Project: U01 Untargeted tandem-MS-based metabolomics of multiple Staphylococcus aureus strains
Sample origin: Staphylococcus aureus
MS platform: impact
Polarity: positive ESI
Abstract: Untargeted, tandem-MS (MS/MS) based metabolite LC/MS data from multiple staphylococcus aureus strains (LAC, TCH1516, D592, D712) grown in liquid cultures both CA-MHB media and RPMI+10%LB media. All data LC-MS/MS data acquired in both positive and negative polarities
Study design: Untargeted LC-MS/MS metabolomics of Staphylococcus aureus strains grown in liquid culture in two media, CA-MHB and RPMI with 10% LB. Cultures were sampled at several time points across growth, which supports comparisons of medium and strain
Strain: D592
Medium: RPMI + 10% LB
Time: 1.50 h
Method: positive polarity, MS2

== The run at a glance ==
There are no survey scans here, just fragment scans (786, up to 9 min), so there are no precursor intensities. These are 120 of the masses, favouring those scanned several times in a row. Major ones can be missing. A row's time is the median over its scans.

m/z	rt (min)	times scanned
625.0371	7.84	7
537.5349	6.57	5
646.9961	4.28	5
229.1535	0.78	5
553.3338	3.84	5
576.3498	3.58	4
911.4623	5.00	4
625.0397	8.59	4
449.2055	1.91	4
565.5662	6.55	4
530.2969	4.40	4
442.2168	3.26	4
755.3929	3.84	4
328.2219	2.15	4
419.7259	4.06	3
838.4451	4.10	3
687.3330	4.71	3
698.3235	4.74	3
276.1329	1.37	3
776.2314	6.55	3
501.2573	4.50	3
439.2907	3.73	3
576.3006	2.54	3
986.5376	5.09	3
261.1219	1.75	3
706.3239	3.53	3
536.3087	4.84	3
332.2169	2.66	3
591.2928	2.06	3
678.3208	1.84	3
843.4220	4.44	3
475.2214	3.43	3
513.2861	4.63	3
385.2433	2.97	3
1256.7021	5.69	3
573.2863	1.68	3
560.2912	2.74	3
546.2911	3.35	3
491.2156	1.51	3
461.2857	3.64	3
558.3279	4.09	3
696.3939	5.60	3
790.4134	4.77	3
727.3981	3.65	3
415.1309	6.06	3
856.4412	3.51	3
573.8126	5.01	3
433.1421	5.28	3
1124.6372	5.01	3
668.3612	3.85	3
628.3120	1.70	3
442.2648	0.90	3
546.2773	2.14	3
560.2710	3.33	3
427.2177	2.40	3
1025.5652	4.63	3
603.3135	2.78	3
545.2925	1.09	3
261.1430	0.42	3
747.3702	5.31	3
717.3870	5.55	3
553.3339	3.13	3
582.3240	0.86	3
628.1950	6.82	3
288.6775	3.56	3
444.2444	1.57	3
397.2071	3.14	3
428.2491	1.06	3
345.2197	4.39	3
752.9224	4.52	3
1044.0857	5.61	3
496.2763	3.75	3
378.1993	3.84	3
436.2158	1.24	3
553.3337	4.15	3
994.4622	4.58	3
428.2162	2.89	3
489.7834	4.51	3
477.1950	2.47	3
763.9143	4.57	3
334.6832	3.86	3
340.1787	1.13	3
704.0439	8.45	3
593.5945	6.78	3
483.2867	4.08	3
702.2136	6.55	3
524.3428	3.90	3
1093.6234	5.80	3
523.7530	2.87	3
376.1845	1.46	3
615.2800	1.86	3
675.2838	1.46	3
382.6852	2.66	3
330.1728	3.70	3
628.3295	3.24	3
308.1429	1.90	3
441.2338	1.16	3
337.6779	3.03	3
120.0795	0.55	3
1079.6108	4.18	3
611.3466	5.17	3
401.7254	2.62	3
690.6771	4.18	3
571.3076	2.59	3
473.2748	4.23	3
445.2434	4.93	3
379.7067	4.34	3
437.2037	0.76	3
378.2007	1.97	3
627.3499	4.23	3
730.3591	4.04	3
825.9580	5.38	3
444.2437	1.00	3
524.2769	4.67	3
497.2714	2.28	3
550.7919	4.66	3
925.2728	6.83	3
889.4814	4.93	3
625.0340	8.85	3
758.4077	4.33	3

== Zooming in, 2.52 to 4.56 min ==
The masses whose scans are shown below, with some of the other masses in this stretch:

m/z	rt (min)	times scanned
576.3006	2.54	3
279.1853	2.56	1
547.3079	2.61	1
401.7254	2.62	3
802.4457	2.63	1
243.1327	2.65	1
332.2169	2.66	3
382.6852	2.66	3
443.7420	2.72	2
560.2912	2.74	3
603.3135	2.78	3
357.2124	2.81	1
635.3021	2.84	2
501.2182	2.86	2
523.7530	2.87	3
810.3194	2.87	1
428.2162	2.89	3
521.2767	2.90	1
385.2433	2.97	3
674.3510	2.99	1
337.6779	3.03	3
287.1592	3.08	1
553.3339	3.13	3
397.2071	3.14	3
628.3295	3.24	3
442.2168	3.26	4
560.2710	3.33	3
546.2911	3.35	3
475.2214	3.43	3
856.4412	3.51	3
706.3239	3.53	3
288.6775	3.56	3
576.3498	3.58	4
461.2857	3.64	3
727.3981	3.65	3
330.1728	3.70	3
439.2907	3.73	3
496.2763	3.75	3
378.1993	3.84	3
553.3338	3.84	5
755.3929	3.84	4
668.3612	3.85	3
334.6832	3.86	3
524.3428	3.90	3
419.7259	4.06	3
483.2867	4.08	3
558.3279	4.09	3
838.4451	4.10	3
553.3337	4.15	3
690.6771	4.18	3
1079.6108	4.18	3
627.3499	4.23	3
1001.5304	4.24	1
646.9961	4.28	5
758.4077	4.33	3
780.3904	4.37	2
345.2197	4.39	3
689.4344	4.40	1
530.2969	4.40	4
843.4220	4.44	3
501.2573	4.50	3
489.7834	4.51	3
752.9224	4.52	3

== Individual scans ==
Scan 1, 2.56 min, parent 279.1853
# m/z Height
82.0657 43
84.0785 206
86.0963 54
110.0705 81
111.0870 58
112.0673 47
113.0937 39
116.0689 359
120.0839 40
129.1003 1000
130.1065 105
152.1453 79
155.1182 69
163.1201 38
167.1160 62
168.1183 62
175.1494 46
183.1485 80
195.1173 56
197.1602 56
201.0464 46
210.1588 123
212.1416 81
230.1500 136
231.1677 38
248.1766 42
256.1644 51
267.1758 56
Fragments with one fitting formula: 116.0689 C5H10NO2+, 86.0963 C5H12N+. No confident formula. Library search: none.

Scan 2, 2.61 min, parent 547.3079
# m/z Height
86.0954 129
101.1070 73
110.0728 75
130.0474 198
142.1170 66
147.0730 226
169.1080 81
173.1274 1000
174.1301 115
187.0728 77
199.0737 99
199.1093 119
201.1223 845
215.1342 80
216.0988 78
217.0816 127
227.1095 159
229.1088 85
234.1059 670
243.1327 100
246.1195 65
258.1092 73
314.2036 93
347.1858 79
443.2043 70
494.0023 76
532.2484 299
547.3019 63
Ion C23H43N6O9+, likely [M+H]+ of C23H42N6O9; structure open. This scan alone may not settle the call. Estimated probability 0.93.
Peak assignments:
- 547.3019 precursor
- 246.1195 C8H16N5O4+
- 201.1223 C9H17N2O3+
- 199.0737 C13H11O2+
- 173.1274 C8H17N2O2+
- 169.1080 C7H13N4O+
- 101.1070 C5H13N2+
- 86.0954 C5H12N+

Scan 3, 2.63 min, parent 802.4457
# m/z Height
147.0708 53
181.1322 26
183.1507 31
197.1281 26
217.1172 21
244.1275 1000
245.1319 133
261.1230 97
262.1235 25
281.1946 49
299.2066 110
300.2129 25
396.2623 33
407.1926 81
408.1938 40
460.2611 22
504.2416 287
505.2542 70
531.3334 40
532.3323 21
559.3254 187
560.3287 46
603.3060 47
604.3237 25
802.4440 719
[M+H]+ of C38H59N9O10; a weak lead is CC(NC(=O)C(N)CCCCN)C(=O)NC(C(=O)N1CCCC1C(=O)NC(Cc1ccc(O)cc1)C(=O)N1CCCC1C(=O)NC(CCC(N)=O)C(=O)O)C(C)C or something close to it. Estimated probability 0.51. Likely class: Carboxylic acids and derivatives.
Peak assignments:
- 802.4440 precursor
- 299.2066 C14H27N4O3+

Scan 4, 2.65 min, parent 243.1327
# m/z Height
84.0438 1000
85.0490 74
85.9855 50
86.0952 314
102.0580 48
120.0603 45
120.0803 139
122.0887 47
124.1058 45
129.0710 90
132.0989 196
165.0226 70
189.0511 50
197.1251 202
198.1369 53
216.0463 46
Ion C11H19N2O4+, likely [M+H]+ of C11H18N2O4; structure open. Estimated probability 0.87. Likely class: Carboxylic acids and derivatives. This scan alone may not settle the call.
Peak assignments:
- 120.0803 C8H10N+
- 86.0952 C5H12N+
- 85.9855 C2NO3+
- 84.0438 C4H6NO+
Candidates for C11H18N2O4 [M+H]+, with the chance of each:
- Pyroglutamylleucine, CC(C)CC(NC(=O)C1CCC(=O)N1)C(=O)O: 0.16
- PyroglutamylIsoleucine, CCC(C)C(NC(=O)C1CCC(=O)N1)C(=O)O: 0.04
- not listed: 0.80

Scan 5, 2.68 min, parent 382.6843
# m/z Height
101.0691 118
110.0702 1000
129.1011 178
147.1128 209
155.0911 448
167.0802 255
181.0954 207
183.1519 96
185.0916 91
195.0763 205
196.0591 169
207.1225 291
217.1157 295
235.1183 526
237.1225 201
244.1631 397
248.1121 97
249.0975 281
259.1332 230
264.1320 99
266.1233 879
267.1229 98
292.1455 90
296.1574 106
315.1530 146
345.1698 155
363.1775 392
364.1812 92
Fragments with one fitting formula: 101.0691 C4H9N2O+. No confident formula. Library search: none.

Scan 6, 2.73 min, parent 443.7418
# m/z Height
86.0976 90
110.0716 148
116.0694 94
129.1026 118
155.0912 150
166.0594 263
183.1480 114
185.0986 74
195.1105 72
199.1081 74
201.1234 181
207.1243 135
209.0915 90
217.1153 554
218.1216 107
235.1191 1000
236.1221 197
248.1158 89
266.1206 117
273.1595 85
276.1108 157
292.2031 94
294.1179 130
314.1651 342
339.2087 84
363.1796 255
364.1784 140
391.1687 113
Fragments with one fitting formula: 129.1026 C6H13N2O+, 116.0694 C5H10NO2+. No confident formula. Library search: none.

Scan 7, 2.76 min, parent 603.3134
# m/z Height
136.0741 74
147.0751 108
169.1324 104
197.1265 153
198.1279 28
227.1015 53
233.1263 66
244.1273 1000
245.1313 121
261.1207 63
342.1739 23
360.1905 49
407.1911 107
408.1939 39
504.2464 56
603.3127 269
[M+H]+ of C29H42N6O8; probably CC(C)C(N)C(=O)N1CCCC1C(=O)NC(Cc1ccc(O)cc1)C(=O)N1CCCC1C(=O)NC(CCC(N)=O)C(=O)O or a near isomer. Estimated probability 0.80. Likely class: Polypeptides.
Peak assignments:
- 603.3127 precursor
- 360.1905 C19H26N3O4+
- 244.1273 C10H18N3O4+
- 233.1263 C13H17N2O2+
- 197.1265 C10H17N2O2+
- 169.1324 C9H17N2O+
- 147.0751 C5H11N2O3+
- 136.0741 C8H10NO+

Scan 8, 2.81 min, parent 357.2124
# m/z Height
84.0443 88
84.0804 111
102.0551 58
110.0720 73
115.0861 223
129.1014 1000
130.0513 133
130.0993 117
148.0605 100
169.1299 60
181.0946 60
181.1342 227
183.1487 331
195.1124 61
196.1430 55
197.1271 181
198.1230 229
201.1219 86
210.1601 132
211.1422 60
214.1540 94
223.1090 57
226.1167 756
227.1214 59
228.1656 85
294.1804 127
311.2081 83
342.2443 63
Ion C16H29N4O5+, likely [M+H]+ of C16H28N4O5; structure open. Estimated probability 0.88.
Peak assignments:
- 311.2081 C15H27N4O3+
- 294.1804 C15H24N3O3+
- 226.1167 C10H16N3O3+
- 214.1540 C10H20N3O2+
- 211.1422 C11H19N2O2+
- 210.1601 C11H20N3O+
- 201.1219 C9H17N2O3+
- 198.1230 C9H16N3O2+
- 197.1271 C10H17N2O2+
- 196.1430 C10H18N3O+
- 195.1124 C10H15N2O2+
- 183.1487 C10H19N2O+
- 181.1342 C10H17N2O+
- 148.0605 C5H10NO4+
- 129.1014 C6H13N2O+
- 115.0861 C5H11N2O+
- 102.0551 C4H8NO2+
- 84.0804 C5H10N+
- 84.0443 C4H6NO+
Candidates for C16H28N4O5 [M+H]+, with the chance of each:
- Pro-Gln-Ile, CCC(C)C(NC(=O)C(CCC(N)=O)NC(=O)C1CCCN1)C(=O)O: 0.16
- not listed: 0.84

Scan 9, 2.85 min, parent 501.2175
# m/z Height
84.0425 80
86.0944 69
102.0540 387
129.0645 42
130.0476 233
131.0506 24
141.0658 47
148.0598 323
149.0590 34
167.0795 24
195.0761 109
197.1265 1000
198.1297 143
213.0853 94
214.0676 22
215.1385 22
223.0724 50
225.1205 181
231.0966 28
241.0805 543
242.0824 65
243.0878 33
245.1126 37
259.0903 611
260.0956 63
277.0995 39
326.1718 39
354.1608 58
Ion C21H33N4O10+, likely [M+H]+ of C21H32N4O10; structure open. Estimated probability 0.89. Likely class: Polypeptides.
Peak assignments:
- 259.0903 C10H15N2O6+
- 241.0805 C10H13N2O5+
- 225.1205 C11H17N2O3+
- 213.0853 C9H13N2O4+
- 197.1265 C10H17N2O2+
- 195.0761 C9H11N2O3+
- 148.0598 C5H10NO4+
- 141.0658 C6H9N2O2+
- 129.0645 C5H9N2O2+
- 102.0540 C4H8NO2+
Candidates for C21H32N4O10 [M+H]+, with the chance of each:
- CC(C)CC(NC(=O)C1CCC(=O)N1)C(=O)NC(CCC(=O)O)C(=O)NC(CCC(=O)O)C(=O)O (in silico): 0.08
- CCC(C)C(NC(=O)C1CCC(=O)N1)C(=O)NC(CCC(=O)O)C(=O)NC(CCC(=O)O)C(=O)O (in silico): 0.07
- not listed: 0.85

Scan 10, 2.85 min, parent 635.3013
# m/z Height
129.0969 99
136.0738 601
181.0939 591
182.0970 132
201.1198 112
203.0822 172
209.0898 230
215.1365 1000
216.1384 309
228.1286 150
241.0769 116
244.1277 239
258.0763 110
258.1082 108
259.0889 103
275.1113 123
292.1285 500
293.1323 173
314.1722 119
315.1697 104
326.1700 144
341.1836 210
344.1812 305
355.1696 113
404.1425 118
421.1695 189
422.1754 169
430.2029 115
Ion C29H43N6O10+, likely [M+H]+ of C29H42N6O10; structure open. Estimated probability 0.90. Likely class: Carboxylic acids and derivatives.
Peak assignments:
- 421.1695 C19H25N4O7+
- 341.1836 C20H25N2O3+
- 326.1700 C15H24N3O5+
- 315.1697 C18H23N2O3+
- 292.1285 C14H18N3O4+
- 258.1082 C10H16N3O5+
- 244.1277 C10H18N3O4+
- 228.1286 C5H18N5O5+
- 203.0822 C11H11N2O2+
Candidates for C29H42N6O10 [M+H]+, with the chance of each:
- CC(C)C(NC(=O)C1CCCN1C(=O)C(CCC(=O)O)NC(=O)C(CCC(N)=O)NC(=O)C(N)Cc1ccc(O)cc1)C(=O)O (in silico): 0.21
- not listed: 0.79

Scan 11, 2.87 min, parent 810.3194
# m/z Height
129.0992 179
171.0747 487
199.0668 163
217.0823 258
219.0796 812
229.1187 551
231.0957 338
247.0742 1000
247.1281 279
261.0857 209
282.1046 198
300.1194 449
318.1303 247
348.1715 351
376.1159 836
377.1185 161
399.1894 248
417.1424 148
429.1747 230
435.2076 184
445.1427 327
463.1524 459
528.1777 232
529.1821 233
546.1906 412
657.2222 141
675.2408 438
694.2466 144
Ion formula probably C31H52N7O16S+. Estimated probability 0.66.
Peak assignments:
- 171.0747 C7H11N2O3+
Candidates for C31H51N7O16S [M+H]+, with the chance of each:
- CSCCC(NC(=O)C(N)CC(=O)O)C(=O)NC(CCC(=O)O)C(=O)NC(CO)C(=O)NC(C(=O)NC(CCC(=O)O)C(=O)NC(C(=O)O)C(C)C)C(C)O (in silico): 0.12
- not listed: 0.88

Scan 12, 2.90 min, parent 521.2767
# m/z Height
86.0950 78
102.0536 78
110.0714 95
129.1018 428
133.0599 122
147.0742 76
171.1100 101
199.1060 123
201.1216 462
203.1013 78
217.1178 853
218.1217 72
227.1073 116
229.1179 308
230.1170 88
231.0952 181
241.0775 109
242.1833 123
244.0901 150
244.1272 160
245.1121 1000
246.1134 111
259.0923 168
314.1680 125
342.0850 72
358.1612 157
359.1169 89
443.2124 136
Fragments with one fitting formula: 102.0536 C4H8NO2+, 86.0950 C5H12N+. No confident formula. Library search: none.

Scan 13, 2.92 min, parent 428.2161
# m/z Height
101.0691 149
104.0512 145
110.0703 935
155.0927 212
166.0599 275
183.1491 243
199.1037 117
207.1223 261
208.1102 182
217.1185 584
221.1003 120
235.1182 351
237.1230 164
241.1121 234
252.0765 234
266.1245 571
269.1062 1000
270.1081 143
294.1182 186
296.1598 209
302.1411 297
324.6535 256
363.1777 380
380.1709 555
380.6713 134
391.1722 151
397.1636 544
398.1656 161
Fragments with one fitting formula: 101.0691 C4H9N2O+. No confident formula. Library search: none.

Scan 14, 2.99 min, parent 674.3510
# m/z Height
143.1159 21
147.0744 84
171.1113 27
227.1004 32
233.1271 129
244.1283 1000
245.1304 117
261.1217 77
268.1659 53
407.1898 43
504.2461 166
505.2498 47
[M+H]+ of C32H47N7O9; a weak lead is CC(N)C(=O)NC(C(=O)N1CCCC1C(=O)NC(Cc1ccc(O)cc1)C(=O)N1CCCC1C(=O)NC(CCC(N)=O)C(=O)O)C(C)C or something close to it. Estimated probability 0.51.
Peak assignments:
- 261.1217 C14H17N2O3+
- 233.1271 C13H17N2O2+

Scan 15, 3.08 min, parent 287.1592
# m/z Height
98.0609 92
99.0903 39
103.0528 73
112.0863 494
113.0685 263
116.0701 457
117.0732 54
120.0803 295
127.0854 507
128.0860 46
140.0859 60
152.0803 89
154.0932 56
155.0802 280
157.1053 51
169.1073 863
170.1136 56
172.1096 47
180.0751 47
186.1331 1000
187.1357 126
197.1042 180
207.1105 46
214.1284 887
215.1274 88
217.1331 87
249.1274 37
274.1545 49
Fragments with one fitting formula: 120.0803 C8H10N+, 116.0701 C5H10NO2+, 98.0609 C5H8NO+. Possible markers: 120.0803 (phenylalanine immonium). No confident formula. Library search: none.

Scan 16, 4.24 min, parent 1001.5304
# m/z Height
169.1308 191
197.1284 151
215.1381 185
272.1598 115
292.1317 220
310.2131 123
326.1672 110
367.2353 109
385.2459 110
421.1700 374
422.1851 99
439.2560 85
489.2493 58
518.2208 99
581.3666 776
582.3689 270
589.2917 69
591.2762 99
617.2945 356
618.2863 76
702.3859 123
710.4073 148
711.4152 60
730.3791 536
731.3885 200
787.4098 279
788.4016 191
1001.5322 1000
Ion C47H73N10O14+, likely [M+H]+ of C47H72N10O14; structure open. Estimated probability 0.80.
Peak assignments:
- 1001.5322 precursor
- 215.1381 C10H19N2O3+
- 197.1284 C10H17N2O2+
Candidates for C47H72N10O14 [M+H]+, with the chance of each:
- CC(C)CC(NC(=O)C(NC(=O)C1CCCN1C(=O)C(CCC(=O)O)NC(=O)C(CCC(N)=O)NC(=O)C(N)Cc1ccc(O)cc1)C(C)C)C(=O)NCC(=O)N1CCCC1C(=O)NC(C(=O)O)C(C)C: 0.17
- not listed: 0.83

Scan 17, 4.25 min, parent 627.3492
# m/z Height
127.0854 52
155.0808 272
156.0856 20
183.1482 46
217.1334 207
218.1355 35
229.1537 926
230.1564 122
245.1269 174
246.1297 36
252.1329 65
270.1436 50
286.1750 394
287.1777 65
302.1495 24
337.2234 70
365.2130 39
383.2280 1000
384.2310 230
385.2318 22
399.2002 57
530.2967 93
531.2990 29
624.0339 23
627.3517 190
[M+H]+ of C32H46N6O7; probably Isoleucine, L-prolyl-phenylalanyl-prolylglycyl-prolyl-, CCC(C)C(NC(=O)C1CCCN1C(=O)CNC(=O)C1CCCN1C(=O)C(Cc1ccccc1)NC(=O)C1CCCN1)C(=O)O or a near isomer. Estimated probability 0.71. Likely class: Polypeptides.
Peak assignments:
- 627.3517 precursor
- 530.2967 C27H40N5O6+
- 399.2002 C21H27N4O4+
- 286.1750 C13H24N3O4+
- 270.1436 C12H20N3O4+
- 252.1329 C12H18N3O3+
- 245.1269 C14H17N2O2+
- 229.1537 C11H21N2O3+
- 217.1334 C13H17N2O+
- 183.1482 C10H19N2O+
- 155.0808 C7H11N2O2+
- 127.0854 C6H11N2O+

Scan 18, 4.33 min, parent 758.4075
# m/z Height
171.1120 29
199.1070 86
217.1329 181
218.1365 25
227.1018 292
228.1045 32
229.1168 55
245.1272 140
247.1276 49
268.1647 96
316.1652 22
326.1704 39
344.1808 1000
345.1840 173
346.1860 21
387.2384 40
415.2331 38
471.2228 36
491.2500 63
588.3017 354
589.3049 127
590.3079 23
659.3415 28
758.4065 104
Ion C37H56N7O10+, likely [M+H]+ of C37H55N7O10; structure open. Estimated probability 0.88. Likely class: Carboxylic acids and derivatives.
Peak assignments:
- 758.4065 precursor
- 268.1647 C13H22N3O3+
- 245.1272 C14H17N2O2+
- 217.1329 C13H17N2O+
- 199.1070 C9H15N2O3+
Candidates for C37H55N7O10 [M+H]+, with the chance of each:
- CC(NC(=O)C(N)C(C)C)C(=O)N1CCCC1C(=O)NC(Cc1ccccc1)C(=O)N1CCCC1C(=O)NC(CCC(=O)O)C(=O)NC(C(=O)O)C(C)C (in silico): 0.22
- not listed: 0.78

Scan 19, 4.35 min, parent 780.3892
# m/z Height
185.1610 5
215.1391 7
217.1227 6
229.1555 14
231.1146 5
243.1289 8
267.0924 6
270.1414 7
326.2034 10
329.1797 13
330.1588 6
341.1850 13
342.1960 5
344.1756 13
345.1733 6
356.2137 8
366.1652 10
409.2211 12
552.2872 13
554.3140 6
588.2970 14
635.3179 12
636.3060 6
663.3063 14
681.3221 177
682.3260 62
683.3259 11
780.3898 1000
Comes out with scan 18, and together they fit one molecule, C37H55N7O10, as [M+H]+ there and [M+Na]+ here. That would make the ion C37H55N7NaO10+.

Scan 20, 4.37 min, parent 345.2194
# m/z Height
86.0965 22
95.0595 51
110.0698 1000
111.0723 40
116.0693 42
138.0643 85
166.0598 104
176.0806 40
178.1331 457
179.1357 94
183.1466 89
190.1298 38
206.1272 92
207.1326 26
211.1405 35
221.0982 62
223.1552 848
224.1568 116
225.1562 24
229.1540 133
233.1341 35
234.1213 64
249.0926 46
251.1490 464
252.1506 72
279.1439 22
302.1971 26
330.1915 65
Likely magnesium adduct ion: MgC13H34N2O5Na+. Estimated probability 0.51.

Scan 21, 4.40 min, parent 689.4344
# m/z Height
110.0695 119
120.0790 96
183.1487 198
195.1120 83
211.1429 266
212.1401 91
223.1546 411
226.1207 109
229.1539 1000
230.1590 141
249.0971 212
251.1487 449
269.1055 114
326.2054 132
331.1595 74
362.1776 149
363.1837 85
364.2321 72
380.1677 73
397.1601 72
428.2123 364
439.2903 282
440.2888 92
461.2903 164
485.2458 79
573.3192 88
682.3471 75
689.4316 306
[M+H]+ of C34H56N8O7; a weak lead is CC(C)CC(N)C(=O)NC(Cc1cnc[nH]1)C(=O)NC(CC(C)C)C(=O)N1CCCC1C(=O)NC(CC(C)C)C(=O)N1CCCC1C(=O)O or something close to it. Estimated probability 0.52. Likely class: Polypeptides.
Peak assignments:
- 689.4316 precursor
- 397.1601 C23H25O6+
- 229.1539 C11H21N2O3+
- 226.1207 C15H16NO+
- 211.1429 C11H19N2O2+
- 195.1120 C10H15N2O2+
- 183.1487 C10H19N2O+
- 120.0790 C8H10N+
- 110.0695 C5H8N3+
Candidates for C34H56N8O7 [M+H]+, with the chance of each:
- CC(C)CC(N)C(=O)NC(Cc1cnc[nH]1)C(=O)NC(CC(C)C)C(=O)N1CCCC1C(=O)NC(CC(C)C)C(=O)N1CCCC1C(=O)O: 0.07
- CC(C)CC(NC(=O)C1CCCN1C(=O)C(CC(C)C)NC(=O)C1CCCN1C(=O)C(CC(C)C)NC(=O)C(N)Cc1cnc[nH]1)C(=O)O: 0.04
- not listed: 0.89

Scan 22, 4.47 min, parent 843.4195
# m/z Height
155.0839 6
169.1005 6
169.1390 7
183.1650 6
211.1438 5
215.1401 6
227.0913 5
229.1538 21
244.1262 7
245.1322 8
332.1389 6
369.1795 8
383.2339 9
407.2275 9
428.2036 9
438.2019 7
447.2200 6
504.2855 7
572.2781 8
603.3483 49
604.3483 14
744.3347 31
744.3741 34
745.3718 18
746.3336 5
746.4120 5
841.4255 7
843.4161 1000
Ion C38H60N8NaO12+, likely [M+Na]+ of C38H60N8O12; structure open. This ion alone may not settle the call. Estimated probability 0.86.
Peak assignments:
- 843.4161 precursor
- 169.1005 C13H13+
- 155.0839 C12H11+

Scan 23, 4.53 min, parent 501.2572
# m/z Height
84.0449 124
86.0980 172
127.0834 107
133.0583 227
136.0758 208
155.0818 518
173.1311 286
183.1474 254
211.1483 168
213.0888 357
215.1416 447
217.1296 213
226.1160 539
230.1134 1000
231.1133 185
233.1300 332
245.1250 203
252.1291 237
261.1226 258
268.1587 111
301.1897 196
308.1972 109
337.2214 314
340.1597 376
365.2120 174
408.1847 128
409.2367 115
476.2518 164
Fragments with one fitting formula: 84.0449 C4H6NO+. No confident formula. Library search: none.

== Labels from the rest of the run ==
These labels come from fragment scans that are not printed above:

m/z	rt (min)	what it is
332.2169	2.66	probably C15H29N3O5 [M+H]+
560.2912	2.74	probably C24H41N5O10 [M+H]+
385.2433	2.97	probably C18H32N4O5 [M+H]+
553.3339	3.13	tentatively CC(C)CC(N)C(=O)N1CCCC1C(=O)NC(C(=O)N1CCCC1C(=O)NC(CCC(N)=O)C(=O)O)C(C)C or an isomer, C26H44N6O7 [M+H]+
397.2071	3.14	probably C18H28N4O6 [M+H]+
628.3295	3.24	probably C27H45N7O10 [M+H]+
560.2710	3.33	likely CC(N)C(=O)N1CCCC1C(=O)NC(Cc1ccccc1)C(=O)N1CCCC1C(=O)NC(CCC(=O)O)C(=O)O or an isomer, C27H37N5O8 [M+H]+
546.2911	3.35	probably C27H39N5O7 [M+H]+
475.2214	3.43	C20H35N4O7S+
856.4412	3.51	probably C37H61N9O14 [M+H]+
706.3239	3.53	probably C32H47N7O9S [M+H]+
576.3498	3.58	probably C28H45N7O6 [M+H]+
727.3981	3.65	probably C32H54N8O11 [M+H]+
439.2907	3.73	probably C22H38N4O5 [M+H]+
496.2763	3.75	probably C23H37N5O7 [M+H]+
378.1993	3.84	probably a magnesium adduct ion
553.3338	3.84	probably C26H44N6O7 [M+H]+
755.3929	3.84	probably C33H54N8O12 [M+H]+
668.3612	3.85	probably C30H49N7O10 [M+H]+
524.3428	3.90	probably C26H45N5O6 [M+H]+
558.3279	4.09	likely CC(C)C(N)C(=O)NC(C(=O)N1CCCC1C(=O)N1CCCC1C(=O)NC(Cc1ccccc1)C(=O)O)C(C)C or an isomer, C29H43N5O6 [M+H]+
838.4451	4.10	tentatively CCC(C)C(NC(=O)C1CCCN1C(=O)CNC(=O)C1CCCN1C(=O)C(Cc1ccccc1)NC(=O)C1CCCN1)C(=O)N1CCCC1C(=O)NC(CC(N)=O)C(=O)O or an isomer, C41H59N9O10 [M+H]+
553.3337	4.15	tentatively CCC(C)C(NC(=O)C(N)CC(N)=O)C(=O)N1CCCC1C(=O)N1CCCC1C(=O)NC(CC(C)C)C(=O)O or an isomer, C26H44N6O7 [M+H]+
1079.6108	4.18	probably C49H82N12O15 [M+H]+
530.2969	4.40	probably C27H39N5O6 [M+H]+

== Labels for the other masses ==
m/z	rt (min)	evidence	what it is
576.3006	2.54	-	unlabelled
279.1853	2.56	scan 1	unlabelled
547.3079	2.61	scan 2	probably C23H42N6O9 [M+H]+
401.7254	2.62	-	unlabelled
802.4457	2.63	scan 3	tentatively CC(NC(=O)C(N)CCCCN)C(=O)NC(C(=O)N1CCCC1C(=O)NC(Cc1ccc(O)cc1)C(=O)N1CCCC1C(=O)NC(CCC(N)=O)C(=O)O)C(C)C or an isomer, C38H59N9O10 [M+H]+
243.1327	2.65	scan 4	probably C11H18N2O4 [M+H]+
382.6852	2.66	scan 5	unlabelled
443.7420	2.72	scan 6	unlabelled
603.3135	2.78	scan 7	likely CC(C)C(N)C(=O)N1CCCC1C(=O)NC(Cc1ccc(O)cc1)C(=O)N1CCCC1C(=O)NC(CCC(N)=O)C(=O)O or an isomer, C29H42N6O8 [M+H]+
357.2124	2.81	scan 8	probably C16H28N4O5 [M+H]+
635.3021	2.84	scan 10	probably C29H42N6O10 [M+H]+
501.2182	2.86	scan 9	probably C21H32N4O10 [M+H]+
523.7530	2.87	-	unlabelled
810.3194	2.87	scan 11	tentatively C31H52N7O16S+
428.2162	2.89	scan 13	unlabelled
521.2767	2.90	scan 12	unlabelled
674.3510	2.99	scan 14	tentatively CC(N)C(=O)NC(C(=O)N1CCCC1C(=O)NC(Cc1ccc(O)cc1)C(=O)N1CCCC1C(=O)NC(CCC(N)=O)C(=O)O)C(C)C or an isomer, C32H47N7O9 [M+H]+
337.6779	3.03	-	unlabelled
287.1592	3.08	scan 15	unlabelled
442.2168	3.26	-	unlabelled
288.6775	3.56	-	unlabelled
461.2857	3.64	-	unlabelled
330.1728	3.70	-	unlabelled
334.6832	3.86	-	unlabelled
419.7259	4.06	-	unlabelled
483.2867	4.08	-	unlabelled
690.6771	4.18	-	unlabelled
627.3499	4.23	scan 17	likely Isoleucine, L-prolyl-phenylalanyl-prolylglycyl-prolyl- or an isomer, C32H46N6O7 [M+H]+
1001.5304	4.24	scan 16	probably C47H72N10O14 [M+H]+
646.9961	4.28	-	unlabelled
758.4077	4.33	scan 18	probably C37H55N7O10 [M+H]+
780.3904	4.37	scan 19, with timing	probably [M+Na]+ of the molecule that gives 758.4077 (C37H55N7O10)
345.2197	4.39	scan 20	probably a magnesium adduct ion
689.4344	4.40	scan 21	tentatively CC(C)CC(N)C(=O)NC(Cc1cnc[nH]1)C(=O)NC(CC(C)C)C(=O)N1CCCC1C(=O)NC(CC(C)C)C(=O)N1CCCC1C(=O)O or an isomer, C34H56N8O7 [M+H]+
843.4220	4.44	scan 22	probably C38H60N8O12 [M+Na]+
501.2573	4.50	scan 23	unlabelled
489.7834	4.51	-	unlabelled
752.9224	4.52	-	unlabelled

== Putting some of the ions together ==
- At 4.33 min, 2 masses probably come from one molecule, C37H55N7O10: 758.4077 [M+H]+ and 780.3904 [M+Na]+.